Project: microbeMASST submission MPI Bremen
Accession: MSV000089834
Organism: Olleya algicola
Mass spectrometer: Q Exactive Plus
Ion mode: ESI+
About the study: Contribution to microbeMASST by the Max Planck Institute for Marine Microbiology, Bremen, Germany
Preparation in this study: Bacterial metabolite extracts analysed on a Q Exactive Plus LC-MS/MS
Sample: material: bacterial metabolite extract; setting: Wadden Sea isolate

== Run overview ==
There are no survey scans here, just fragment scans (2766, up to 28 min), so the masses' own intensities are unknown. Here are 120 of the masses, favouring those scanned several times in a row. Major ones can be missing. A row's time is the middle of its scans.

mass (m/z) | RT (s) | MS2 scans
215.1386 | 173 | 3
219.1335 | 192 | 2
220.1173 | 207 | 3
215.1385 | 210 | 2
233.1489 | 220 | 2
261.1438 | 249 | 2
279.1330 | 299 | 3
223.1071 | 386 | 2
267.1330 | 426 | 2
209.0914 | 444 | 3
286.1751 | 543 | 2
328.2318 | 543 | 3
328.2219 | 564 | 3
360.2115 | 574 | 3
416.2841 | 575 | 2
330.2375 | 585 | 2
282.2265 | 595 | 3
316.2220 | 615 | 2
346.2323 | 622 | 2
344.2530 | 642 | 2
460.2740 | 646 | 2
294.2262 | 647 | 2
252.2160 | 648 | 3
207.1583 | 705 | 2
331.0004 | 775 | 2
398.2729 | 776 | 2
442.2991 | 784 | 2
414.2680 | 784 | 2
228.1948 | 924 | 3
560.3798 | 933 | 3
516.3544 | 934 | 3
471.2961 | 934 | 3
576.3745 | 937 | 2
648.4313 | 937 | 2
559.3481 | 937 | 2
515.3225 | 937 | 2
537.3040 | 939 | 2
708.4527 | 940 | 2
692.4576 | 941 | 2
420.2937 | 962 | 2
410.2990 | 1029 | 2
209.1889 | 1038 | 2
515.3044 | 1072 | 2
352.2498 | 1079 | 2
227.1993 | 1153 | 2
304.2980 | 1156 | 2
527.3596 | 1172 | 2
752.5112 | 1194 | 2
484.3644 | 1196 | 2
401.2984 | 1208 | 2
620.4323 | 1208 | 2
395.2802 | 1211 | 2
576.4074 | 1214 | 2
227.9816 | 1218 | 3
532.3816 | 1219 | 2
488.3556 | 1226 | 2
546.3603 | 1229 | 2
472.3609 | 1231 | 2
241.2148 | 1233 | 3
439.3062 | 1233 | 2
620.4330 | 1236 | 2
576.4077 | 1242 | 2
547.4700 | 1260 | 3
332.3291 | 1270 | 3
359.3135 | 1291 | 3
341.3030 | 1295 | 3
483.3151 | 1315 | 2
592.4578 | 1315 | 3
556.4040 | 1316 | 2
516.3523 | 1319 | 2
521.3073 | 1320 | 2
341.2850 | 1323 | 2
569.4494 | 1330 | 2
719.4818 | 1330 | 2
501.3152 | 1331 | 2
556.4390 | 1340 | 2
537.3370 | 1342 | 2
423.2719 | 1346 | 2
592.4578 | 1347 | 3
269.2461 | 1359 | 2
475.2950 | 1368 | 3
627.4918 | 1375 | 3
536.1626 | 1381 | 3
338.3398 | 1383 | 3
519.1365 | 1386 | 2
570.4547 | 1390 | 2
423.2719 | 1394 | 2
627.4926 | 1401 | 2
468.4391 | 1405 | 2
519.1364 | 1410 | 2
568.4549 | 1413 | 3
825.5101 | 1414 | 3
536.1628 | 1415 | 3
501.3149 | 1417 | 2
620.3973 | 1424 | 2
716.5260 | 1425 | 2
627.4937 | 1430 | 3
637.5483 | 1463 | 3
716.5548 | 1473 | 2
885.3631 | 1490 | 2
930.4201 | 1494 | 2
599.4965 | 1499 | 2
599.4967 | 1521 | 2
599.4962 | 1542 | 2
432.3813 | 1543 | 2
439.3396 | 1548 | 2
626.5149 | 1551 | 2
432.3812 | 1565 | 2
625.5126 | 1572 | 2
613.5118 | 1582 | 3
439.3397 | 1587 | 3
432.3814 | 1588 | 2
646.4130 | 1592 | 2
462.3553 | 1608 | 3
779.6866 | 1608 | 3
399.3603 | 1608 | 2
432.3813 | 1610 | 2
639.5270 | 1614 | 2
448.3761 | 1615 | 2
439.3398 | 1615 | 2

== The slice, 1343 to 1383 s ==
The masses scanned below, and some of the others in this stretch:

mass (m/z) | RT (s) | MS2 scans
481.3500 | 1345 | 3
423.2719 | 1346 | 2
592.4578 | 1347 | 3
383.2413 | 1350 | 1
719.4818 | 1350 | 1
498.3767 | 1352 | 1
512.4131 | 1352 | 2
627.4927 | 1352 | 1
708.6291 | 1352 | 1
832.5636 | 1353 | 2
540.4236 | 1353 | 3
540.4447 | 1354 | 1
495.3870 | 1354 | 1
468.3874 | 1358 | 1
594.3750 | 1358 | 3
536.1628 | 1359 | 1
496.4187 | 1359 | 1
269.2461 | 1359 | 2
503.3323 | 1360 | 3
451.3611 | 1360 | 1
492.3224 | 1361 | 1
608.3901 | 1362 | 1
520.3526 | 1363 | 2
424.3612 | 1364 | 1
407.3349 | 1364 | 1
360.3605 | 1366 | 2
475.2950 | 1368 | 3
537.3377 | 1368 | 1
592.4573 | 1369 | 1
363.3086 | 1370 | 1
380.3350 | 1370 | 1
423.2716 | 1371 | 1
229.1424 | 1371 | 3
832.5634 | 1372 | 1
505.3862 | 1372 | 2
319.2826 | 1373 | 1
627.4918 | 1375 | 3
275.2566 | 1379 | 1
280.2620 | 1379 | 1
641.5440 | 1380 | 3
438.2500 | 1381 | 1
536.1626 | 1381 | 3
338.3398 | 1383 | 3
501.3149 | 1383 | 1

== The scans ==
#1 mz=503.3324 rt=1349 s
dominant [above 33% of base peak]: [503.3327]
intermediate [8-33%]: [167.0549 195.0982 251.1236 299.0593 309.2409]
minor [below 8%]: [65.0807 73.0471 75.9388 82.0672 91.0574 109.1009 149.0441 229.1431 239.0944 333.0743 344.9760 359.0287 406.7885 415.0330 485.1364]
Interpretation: Ion formula C28H48NaO6+; adduct and structure open. This ion alone may not settle the call.

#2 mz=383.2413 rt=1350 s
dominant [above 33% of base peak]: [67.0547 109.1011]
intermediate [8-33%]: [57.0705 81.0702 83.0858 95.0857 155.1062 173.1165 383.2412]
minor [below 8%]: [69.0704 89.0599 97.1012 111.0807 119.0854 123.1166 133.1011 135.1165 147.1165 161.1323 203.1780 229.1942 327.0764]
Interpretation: Ion formula probably C21H35O6+. The call may need more than this one scan. Estimated probability 0.53.
Peak assignments:
  m/z 383.2412 C21H35O6+ precursor
  m/z 229.1942 C17H25+ (C4H10O6 lost)
  m/z 173.1165 C9H17O3+
  m/z 155.1062 C9H15O2+
  m/z 123.1166 C9H15+
  m/z 109.1011 C8H13+
  m/z 95.0857 C7H11+
  m/z 83.0858 C6H11+
  m/z 81.0702 C6H9+
  m/z 67.0547 C5H7+
  m/z 57.0705 C4H9+

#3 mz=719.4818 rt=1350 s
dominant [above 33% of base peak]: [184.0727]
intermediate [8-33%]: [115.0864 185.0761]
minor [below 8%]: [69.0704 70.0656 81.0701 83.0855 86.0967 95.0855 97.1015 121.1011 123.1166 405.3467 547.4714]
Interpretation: Low-mass fragments fit 115.0864 C5H11N2O+, 86.0967 C5H12N+, 70.0656 C4H8N+. No formula scored well. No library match.

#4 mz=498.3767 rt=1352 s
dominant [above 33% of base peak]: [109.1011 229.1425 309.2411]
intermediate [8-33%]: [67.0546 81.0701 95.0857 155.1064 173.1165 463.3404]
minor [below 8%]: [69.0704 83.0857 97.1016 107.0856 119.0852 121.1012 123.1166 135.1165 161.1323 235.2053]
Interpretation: Likely formula C28H48O6 ([M+NH4]+, ion C28H52NO6+). Estimated probability 0.99.
Peak assignments:
  m/z 463.3404 C28H47O5+ (H2O + NH3 lost)
  m/z 309.2411 C19H33O3+ (C9H19NO3 lost)
  m/z 229.1425 C12H21O4+
  m/z 173.1165 C9H17O3+
  m/z 155.1064 C9H15O2+
  m/z 135.1165 C10H15+
  m/z 119.0852 C9H11+
  m/z 109.1011 C8H13+
  m/z 95.0857 C7H11+
  m/z 83.0857 C6H11+
  m/z 81.0701 C6H9+
  m/z 67.0546 C5H7+

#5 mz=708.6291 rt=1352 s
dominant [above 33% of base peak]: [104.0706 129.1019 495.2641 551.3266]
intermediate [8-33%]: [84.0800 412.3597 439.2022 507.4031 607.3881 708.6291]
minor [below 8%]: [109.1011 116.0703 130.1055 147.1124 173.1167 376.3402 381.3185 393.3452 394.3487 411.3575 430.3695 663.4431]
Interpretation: Ion formula probably C43H83N2O5+. The selected precursor is its M+1 isotope peak.

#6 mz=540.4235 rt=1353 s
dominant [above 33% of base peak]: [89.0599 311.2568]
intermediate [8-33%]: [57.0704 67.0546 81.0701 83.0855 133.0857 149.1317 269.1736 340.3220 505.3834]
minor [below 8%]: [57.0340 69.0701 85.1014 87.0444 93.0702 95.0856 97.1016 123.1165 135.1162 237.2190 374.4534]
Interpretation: Ion formula probably C31H58NO6+.
Peak assignments:
  m/z 340.3220 C21H42NO2+
  m/z 311.2568 C19H35O3+
  m/z 269.1736 C15H25O4+
  m/z 149.1317 C11H17+
  m/z 135.1162 C10H15+
  m/z 123.1165 C9H15+
  m/z 97.1016 C7H13+
  m/z 95.0856 C7H11+
  m/z 93.0702 C7H9+
  m/z 87.0444 C4H7O2+
  m/z 85.1014 C6H13+
  m/z 83.0855 C6H11+
  m/z 81.0701 C6H9+
  m/z 69.0701 C5H9+
  m/z 67.0546 C5H7+
  m/z 57.0704 C4H9+
  m/z 57.0340 C3H5O+

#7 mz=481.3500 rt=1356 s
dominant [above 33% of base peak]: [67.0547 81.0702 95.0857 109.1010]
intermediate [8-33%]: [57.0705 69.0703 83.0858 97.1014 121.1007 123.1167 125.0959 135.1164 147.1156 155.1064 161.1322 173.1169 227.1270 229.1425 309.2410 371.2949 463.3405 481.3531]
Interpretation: Ion formula C28H49O6+; adduct and structure open. Estimated probability 0.94.
Peak assignments:
  m/z 481.3531 C28H49O6+ precursor
  m/z 463.3405 C28H47O5+ (H2O lost)
  m/z 371.2949 C25H39O2+
  m/z 309.2410 C19H33O3+ (C9H16O3 lost)
  m/z 229.1425 C12H21O4+
  m/z 227.1270 C12H19O4+
  m/z 173.1169 C9H17O3+
  m/z 161.1322 C12H17+
  m/z 155.1064 C9H15O2+
  m/z 147.1156 C11H15+
  m/z 135.1164 C10H15+
  m/z 125.0959 C8H13O+
  m/z 123.1167 C9H15+
  m/z 121.1007 C9H13+
  m/z 109.1010 C8H13+
  m/z 97.1014 C7H13+
  m/z 95.0857 C7H11+
  m/z 83.0858 C6H11+
  m/z 81.0702 C6H9+
  m/z 69.0703 C5H9+
  m/z 67.0547 C5H7+
  m/z 57.0705 C4H9+

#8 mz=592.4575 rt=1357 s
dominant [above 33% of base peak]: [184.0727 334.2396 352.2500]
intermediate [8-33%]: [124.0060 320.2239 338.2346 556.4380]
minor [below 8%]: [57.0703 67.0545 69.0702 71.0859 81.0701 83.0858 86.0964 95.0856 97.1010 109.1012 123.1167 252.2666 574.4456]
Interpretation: Level 4: C32H65NO6S | [M+H]+.
Peak assignments:
  m/z 556.4380 C32H62NO4S+ (2 H2O lost)
  m/z 352.2500 C17H38NO4S+
  m/z 338.2346 C16H36NO4S+
  m/z 334.2396 C17H36NO3S+
  m/z 320.2239 C16H34NO3S+
  m/z 124.0060 C2H6NO3S+
  m/z 109.1012 C8H13+
  m/z 95.0856 C7H11+
  m/z 83.0858 C6H11+
  m/z 81.0701 C6H9+
  m/z 69.0702 C5H9+
  m/z 57.0703 C4H9+

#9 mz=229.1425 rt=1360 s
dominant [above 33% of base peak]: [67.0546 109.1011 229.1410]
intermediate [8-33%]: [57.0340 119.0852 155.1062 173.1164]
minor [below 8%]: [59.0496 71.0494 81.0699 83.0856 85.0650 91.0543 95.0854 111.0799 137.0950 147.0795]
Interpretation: Ranked ion formulas (unconfirmed): C12H21O4+, score 0.87. If right, neutral C12H20O4, [M+H]+. Assuming C12H21O4+: assigned ions: 173.1164 C9H17O3+, 155.1062 C9H15O2+, 147.0795 C10H11O+, 137.0950 C9H13O+, 119.0852 C9H11+, 109.1011 C8H13+, 95.0854 C7H11+, 83.0856 C6H11+, 81.0699 C6H9+, 67.0546 C5H7+, 57.0340 C3H5O+. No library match.

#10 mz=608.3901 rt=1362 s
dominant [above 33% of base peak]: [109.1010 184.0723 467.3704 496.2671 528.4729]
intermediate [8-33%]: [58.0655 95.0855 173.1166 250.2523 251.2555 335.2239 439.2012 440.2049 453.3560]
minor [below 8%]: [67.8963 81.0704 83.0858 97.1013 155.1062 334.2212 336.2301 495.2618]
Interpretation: Ion formula probably C30H59NO9P+. Estimated probability 0.75. Class: Glycerophospholipids.
Peak assignments:
  m/z 496.2671 C22H43NO9P+ (C8H16 lost)
  m/z 467.3704 C28H51O5+ (C2H8NO4P lost)
  m/z 453.3560 C27H49O5+ (C3H10NO4P lost)
  m/z 440.2049 C18H35NO9P+ (C12H24 lost)
  m/z 336.2301 C16H35NO4P+
  m/z 334.2212 C16H32NO6+
  m/z 250.2523 C17H32N+
  m/z 184.0723 C5H15NO4P+
  m/z 173.1166 C9H17O3+
  m/z 155.1062 C9H15O2+
  m/z 109.1010 C8H13+
  m/z 97.1013 C7H13+
  m/z 95.0855 C7H11+
  m/z 83.0858 C6H11+
  m/z 81.0704 C6H9+
  m/z 58.0655 C3H8N+

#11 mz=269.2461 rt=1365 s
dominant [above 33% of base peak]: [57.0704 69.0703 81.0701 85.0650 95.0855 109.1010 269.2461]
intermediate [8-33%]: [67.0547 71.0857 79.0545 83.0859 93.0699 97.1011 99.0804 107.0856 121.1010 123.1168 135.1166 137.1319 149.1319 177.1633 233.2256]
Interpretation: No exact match. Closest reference: FA 18:1 ([M+H]+ 283.2632), shifted by -14.0157 (-CH2). So [M+H]+ of C17H32O2. Likely change: one CH2 fewer (demethylated form or lower homolog). Treat the relationship as a lead only.
Peak assignments:
  m/z 269.2461 C17H33O2+ precursor
  m/z 233.2256 C17H29+ (2 H2O lost)
  m/z 137.1319 C10H17+ (C7H16O2 lost)
  m/z 135.1166 C10H15+
  m/z 123.1168 C9H15+ (C8H18O2 lost)
  m/z 121.1010 C9H13+
  m/z 109.1010 C8H13+ (C9H20O2 lost)
  m/z 107.0856 C8H11+
  m/z 99.0804 C6H11O+ (C11H22O lost)
  m/z 97.1011 C7H13+ (C10H20O2 lost)
  m/z 95.0855 C7H11+ (C10H22O2 lost)
  m/z 93.0699 C7H9+
  m/z 85.0650 C5H9O+ (C12H24O lost)
  m/z 83.0859 C6H11+ (C11H22O2 lost)
  m/z 81.0701 C6H9+ (C11H24O2 lost)
  m/z 79.0545 C6H7+
  m/z 71.0857 C5H11+ (C12H22O2 lost)
  m/z 69.0703 C5H9+
  m/z 67.0547 C5H7+
  m/z 57.0704 C4H9+

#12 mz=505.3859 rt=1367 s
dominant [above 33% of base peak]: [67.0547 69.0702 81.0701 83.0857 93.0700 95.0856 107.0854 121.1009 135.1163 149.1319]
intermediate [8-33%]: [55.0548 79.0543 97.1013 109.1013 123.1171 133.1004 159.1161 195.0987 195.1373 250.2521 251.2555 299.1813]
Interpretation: Ion formula C31H53O5+; adduct and structure open. Estimated probability 0.93. Class: Glycerolipids.
Peak assignments:
  m/z 195.1373 C12H19O2+
  m/z 159.1161 C12H15+
  m/z 149.1319 C11H17+
  m/z 135.1163 C10H15+
  m/z 133.1004 C10H13+
  m/z 123.1171 C9H15+
  m/z 121.1009 C9H13+
  m/z 109.1013 C8H13+
  m/z 107.0854 C8H11+
  m/z 97.1013 C7H13+
  m/z 95.0856 C7H11+
  m/z 93.0700 C7H9+
  m/z 83.0857 C6H11+
  m/z 81.0701 C6H9+
  m/z 79.0543 C6H7+
  m/z 69.0702 C5H9+
  m/z 67.0547 C5H7+
  m/z 55.0548 C4H7+

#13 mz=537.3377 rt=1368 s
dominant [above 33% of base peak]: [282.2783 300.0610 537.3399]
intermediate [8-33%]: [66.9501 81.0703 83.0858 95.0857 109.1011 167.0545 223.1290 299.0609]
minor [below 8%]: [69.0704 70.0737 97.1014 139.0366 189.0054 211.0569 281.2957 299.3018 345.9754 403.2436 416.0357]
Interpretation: Low-mass fragments fit 109.1011 C8H13+, 97.1014 C7H13+, 95.0857 C7H11+, 83.0858 C6H11+, 81.0703 C6H9+, 69.0704 C5H9+. No formula scored well. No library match.

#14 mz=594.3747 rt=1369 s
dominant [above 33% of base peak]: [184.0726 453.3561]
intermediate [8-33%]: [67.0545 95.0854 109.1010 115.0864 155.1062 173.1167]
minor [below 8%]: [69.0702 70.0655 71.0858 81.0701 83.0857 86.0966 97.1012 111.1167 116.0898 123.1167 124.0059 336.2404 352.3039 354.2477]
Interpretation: Ion formula probably C29H57NO9P+. Estimated probability 0.78.
Peak assignments:
  m/z 453.3561 C27H49O5+ (C2H8NO4P lost)
  m/z 184.0726 C5H15NO4P+
  m/z 173.1167 C9H17O3+
  m/z 155.1062 C9H15O2+
  m/z 123.1167 C9H15+
  m/z 111.1167 C8H15+
  m/z 109.1010 C8H13+
  m/z 97.1012 C7H13+
  m/z 95.0854 C7H11+
  m/z 86.0966 C5H12N+
  m/z 83.0857 C6H11+
  m/z 81.0701 C6H9+
  m/z 71.0858 C5H11+
  m/z 70.0655 C4H8N+
  m/z 69.0702 C5H9+
  m/z 67.0545 C5H7+

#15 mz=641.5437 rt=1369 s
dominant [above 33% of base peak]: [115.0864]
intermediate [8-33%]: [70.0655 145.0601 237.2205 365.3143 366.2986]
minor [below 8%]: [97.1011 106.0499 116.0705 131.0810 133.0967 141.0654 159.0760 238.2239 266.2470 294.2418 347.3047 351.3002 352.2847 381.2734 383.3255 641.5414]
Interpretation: Likely formula C37H72N2O6 ([M+H]+, ion C37H73N2O6+). Estimated probability 0.89.
Peak assignments:
  m/z 641.5414 C37H73N2O6+ precursor
  m/z 383.3255 C22H43N2O3+
  m/z 366.2986 C22H40NO3+
  m/z 365.3143 C22H41N2O2+
  m/z 347.3047 C22H39N2O+
  m/z 266.2470 C17H32NO+
  m/z 237.2205 C16H29O+
  m/z 145.0601 C5H9N2O3+
  m/z 116.0705 C5H10NO2+
  m/z 115.0864 C5H11N2O+
  m/z 106.0499 C3H8NO3+
  m/z 70.0655 C4H8N+
Candidates for C37H72N2O6 [M+H]+, with the chance of each:
  CC(C)CCCCCCCCCCCC(CC(=O)NC(CCCN)C(=O)O)OC(=O)CC(O)CCCCCCCCCC(C)C (in silico): 0.12
  CC(C)CCCCCCCCCCCC(O)CC(=O)NC(CCCN)C(=O)OC(CCCCCCCCCC(C)C)CC(=O)O (in silico): 0.04
  not listed: 0.84

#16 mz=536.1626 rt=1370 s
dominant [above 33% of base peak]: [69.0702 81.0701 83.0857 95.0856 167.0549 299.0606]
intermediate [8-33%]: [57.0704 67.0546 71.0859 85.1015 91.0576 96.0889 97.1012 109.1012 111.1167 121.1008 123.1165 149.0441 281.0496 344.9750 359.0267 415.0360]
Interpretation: Low-mass fragments fit 123.1165 C9H15+, 121.1008 C9H13+, 111.1167 C8H15+, 109.1012 C8H13+, 97.1012 C7H13+, 95.0856 C7H11+, 85.1015 C6H13+, 83.0857 C6H11+, 81.0701 C6H9+, 71.0859 C5H11+, 69.0702 C5H9+, 67.0546 C5H7+, 57.0704 C4H9+. No formula scored well. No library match.

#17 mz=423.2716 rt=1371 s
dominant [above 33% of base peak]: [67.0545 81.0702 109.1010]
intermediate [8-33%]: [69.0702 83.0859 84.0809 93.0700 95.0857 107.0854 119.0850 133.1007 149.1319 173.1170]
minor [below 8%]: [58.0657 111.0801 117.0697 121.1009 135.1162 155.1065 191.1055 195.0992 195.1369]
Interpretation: Ion formula C24H39O6+; adduct and structure open. Estimated probability 0.98.
Peak assignments:
  m/z 195.1369 C12H19O2+
  m/z 191.1055 C12H15O2+
  m/z 173.1170 C9H17O3+
  m/z 155.1065 C9H15O2+
  m/z 149.1319 C11H17+
  m/z 135.1162 C10H15+
  m/z 133.1007 C10H13+
  m/z 121.1009 C9H13+
  m/z 119.0850 C9H11+
  m/z 117.0697 C9H9+
  m/z 111.0801 C7H11O+
  m/z 109.1010 C8H13+
  m/z 107.0854 C8H11+
  m/z 95.0857 C7H11+
  m/z 93.0700 C7H9+
  m/z 83.0859 C6H11+
  m/z 81.0702 C6H9+
  m/z 69.0702 C5H9+
  m/z 67.0545 C5H7+

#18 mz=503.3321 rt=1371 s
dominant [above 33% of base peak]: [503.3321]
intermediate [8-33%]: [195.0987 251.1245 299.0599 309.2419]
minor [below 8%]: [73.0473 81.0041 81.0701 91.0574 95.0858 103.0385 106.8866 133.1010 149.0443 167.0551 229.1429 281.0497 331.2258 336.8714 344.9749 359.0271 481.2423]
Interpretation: Likely formula C28H48O6 ([M+Na]+, ion C28H48NaO6+). Estimated probability 0.95.
Peak assignments:
  m/z 503.3321 C28H48NaO6+ precursor
  m/z 331.2258 C21H31O3+
  m/z 309.2419 C19H33O3+ (C9H15NaO3 lost)
  m/z 251.1245 C12H20NaO4+
  m/z 229.1429 C12H21O4+
  m/z 195.0987 C9H16NaO3+
  m/z 167.0551 C5H11O6+
  m/z 149.0443 C5H9O5+
  m/z 133.1010 C10H13+
  m/z 103.0385 C4H7O3+
  m/z 95.0858 C7H11+
  m/z 81.0701 C6H9+

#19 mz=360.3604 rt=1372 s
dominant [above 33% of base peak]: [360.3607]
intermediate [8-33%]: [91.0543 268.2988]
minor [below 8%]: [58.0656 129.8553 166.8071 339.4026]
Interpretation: [M]+ of C25H46N: Cetalkonium, CCCCCCCCCCCCCCCC[N+](C)(C)Cc1ccccc1, or an isomer much like it. Estimated probability 0.97.
Peak assignments:
  m/z 360.3607 C25H46N+ precursor
  m/z 268.2988 C18H38N+ (C7H8 lost)
  m/z 91.0543 C7H7+
  m/z 58.0656 C3H8N+

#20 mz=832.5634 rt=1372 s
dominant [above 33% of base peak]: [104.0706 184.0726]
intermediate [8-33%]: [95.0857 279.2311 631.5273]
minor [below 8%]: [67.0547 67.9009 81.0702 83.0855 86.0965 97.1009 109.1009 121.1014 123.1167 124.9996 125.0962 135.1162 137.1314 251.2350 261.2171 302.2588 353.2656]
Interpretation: Low-mass fragments fit 109.1009 C8H13+, 104.0706 C4H10NO2+, 95.0857 C7H11+. No formula scored well. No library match.

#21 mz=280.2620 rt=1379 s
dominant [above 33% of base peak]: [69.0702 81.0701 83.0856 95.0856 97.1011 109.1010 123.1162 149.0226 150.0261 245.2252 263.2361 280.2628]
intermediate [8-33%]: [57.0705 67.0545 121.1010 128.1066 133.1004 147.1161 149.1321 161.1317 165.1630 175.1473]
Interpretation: Ion formula C18H34NO+; adduct and structure open. May be an in-source fragment. Estimated probability 1.00.
Peak assignments:
  m/z 280.2628 C18H34NO+ precursor
  m/z 263.2361 C18H31O+ (NH3 lost)
  m/z 245.2252 C18H29+ (H2O + NH3 lost)
  m/z 165.1630 C12H21+ (C6H13NO lost)
  m/z 149.1321 C11H17+ (C7H17NO lost)
  m/z 147.1161 C11H15+
  m/z 133.1004 C10H13+
  m/z 128.1066 C7H14NO+ (C11H20 lost)
  m/z 123.1162 C9H15+ (C9H19NO lost)
  m/z 121.1010 C9H13+ (C9H21NO lost)
  m/z 109.1010 C8H13+ (C10H21NO lost)
  m/z 97.1011 C7H13+ (C11H21NO lost)
  m/z 95.0856 C7H11+ (C11H23NO lost)
  m/z 83.0856 C6H11+ (C12H23NO lost)
  m/z 81.0701 C6H9+ (C12H25NO lost)
  m/z 69.0702 C5H9+
  m/z 67.0545 C5H7+
  m/z 57.0705 C4H9+

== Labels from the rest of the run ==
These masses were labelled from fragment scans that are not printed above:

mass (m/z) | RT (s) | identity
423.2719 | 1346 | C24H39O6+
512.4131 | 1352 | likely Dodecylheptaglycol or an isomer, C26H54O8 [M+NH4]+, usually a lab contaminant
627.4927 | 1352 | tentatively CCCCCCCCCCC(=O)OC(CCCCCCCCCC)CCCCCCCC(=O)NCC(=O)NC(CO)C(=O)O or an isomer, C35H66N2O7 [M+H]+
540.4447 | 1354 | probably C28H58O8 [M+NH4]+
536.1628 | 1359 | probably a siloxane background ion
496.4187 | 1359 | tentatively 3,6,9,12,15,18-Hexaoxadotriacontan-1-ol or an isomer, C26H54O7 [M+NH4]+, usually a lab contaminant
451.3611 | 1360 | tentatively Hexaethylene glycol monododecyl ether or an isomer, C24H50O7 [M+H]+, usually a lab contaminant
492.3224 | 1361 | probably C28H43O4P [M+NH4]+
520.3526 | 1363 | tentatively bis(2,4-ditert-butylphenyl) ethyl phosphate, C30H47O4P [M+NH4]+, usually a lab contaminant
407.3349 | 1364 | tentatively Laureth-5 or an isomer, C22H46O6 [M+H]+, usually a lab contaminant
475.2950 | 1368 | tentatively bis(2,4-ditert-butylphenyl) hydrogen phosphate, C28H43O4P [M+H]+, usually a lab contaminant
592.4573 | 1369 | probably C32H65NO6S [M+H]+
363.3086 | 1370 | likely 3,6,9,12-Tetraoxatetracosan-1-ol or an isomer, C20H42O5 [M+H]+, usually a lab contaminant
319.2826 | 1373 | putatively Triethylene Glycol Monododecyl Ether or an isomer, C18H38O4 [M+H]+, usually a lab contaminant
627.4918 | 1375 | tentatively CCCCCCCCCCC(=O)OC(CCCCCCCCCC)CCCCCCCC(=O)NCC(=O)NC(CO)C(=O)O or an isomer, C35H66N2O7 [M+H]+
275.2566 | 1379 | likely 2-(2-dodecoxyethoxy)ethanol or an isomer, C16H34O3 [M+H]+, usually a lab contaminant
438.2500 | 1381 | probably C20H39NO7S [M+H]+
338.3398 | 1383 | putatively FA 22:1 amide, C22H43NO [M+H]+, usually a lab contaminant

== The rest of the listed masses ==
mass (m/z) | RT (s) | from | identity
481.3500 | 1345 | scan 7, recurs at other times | C28H49O6+ (perhaps background, or a peak's tail)
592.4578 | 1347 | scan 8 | probably C32H65NO6S [M+H]+
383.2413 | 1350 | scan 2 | tentatively C21H35O6+
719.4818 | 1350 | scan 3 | unassigned
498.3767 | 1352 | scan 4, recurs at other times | probably C28H48O6 [M+NH4]+ (perhaps background, or a peak's tail)
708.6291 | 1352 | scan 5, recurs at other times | perhaps an isotope peak of C43H83N2O5+ (perhaps background, or a peak's tail)
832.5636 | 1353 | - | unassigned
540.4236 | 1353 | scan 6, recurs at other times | tentatively C31H58NO6+ (perhaps background, or a peak's tail)
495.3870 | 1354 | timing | probably [M+H]+ of the molecule that gives 512.4131 (likely Dodecylheptaglycol or an isomer), usually a lab contaminant
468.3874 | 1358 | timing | probably [M+NH4]+ of the molecule that gives 451.3611 (tentatively Hexaethylene glycol monododecyl ether or an isomer), usually a lab contaminant
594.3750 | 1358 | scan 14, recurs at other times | tentatively C29H57NO9P+ (perhaps background, or a peak's tail)
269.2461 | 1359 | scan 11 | probably C17H32O2 [M+H]+
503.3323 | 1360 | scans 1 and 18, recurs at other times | probably C28H48O6 [M+Na]+ (perhaps background, or a peak's tail)
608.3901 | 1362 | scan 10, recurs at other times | tentatively C30H59NO9P+ (perhaps background, or a peak's tail)
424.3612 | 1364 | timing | probably [M+NH4]+ of the molecule that gives 407.3349 (tentatively Laureth-5 or an isomer), usually a lab contaminant
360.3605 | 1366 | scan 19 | Cetalkonium or an isomer, C25H46N [M]+, usually a lab contaminant
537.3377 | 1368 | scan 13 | unassigned
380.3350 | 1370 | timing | probably [M+NH4]+ of the molecule that gives 363.3086 (likely 3,6,9,12-Tetraoxatetracosan-1-ol or an isomer), usually a lab contaminant
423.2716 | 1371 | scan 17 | C24H39O6+
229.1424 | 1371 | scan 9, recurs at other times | unassigned (perhaps background, or a peak's tail)
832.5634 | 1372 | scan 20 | unassigned
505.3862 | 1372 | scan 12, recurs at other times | C31H53O5+ (perhaps background, or a peak's tail)
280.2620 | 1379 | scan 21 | C18H34NO+
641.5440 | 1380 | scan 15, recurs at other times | probably C37H72N2O6 [M+H]+ (perhaps background, or a peak's tail)
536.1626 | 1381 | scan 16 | unassigned
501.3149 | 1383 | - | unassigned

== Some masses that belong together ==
- At 1352 s, 2 masses probably come from one molecule, likely Dodecylheptaglycol or an isomer (C26H54O8), usually a lab contaminant: 512.4131 [M+NH4]+ and 495.3870 [M+H]+.
- At 1360 s, 2 masses probably come from one molecule, tentatively Hexaethylene glycol monododecyl ether or an isomer (C24H50O7), usually a lab contaminant: 451.3611 [M+H]+ and 468.3874 [M+NH4]+.
- At 1364 s, 2 masses probably come from one molecule, tentatively Laureth-5 or an isomer (C22H46O6), usually a lab contaminant: 407.3349 [M+H]+ and 424.3612 [M+NH4]+.
- At 1370 s, 2 masses probably come from one molecule, likely 3,6,9,12-Tetraoxatetracosan-1-ol or an isomer (C20H42O5), usually a lab contaminant: 363.3086 [M+H]+ and 380.3350 [M+NH4]+.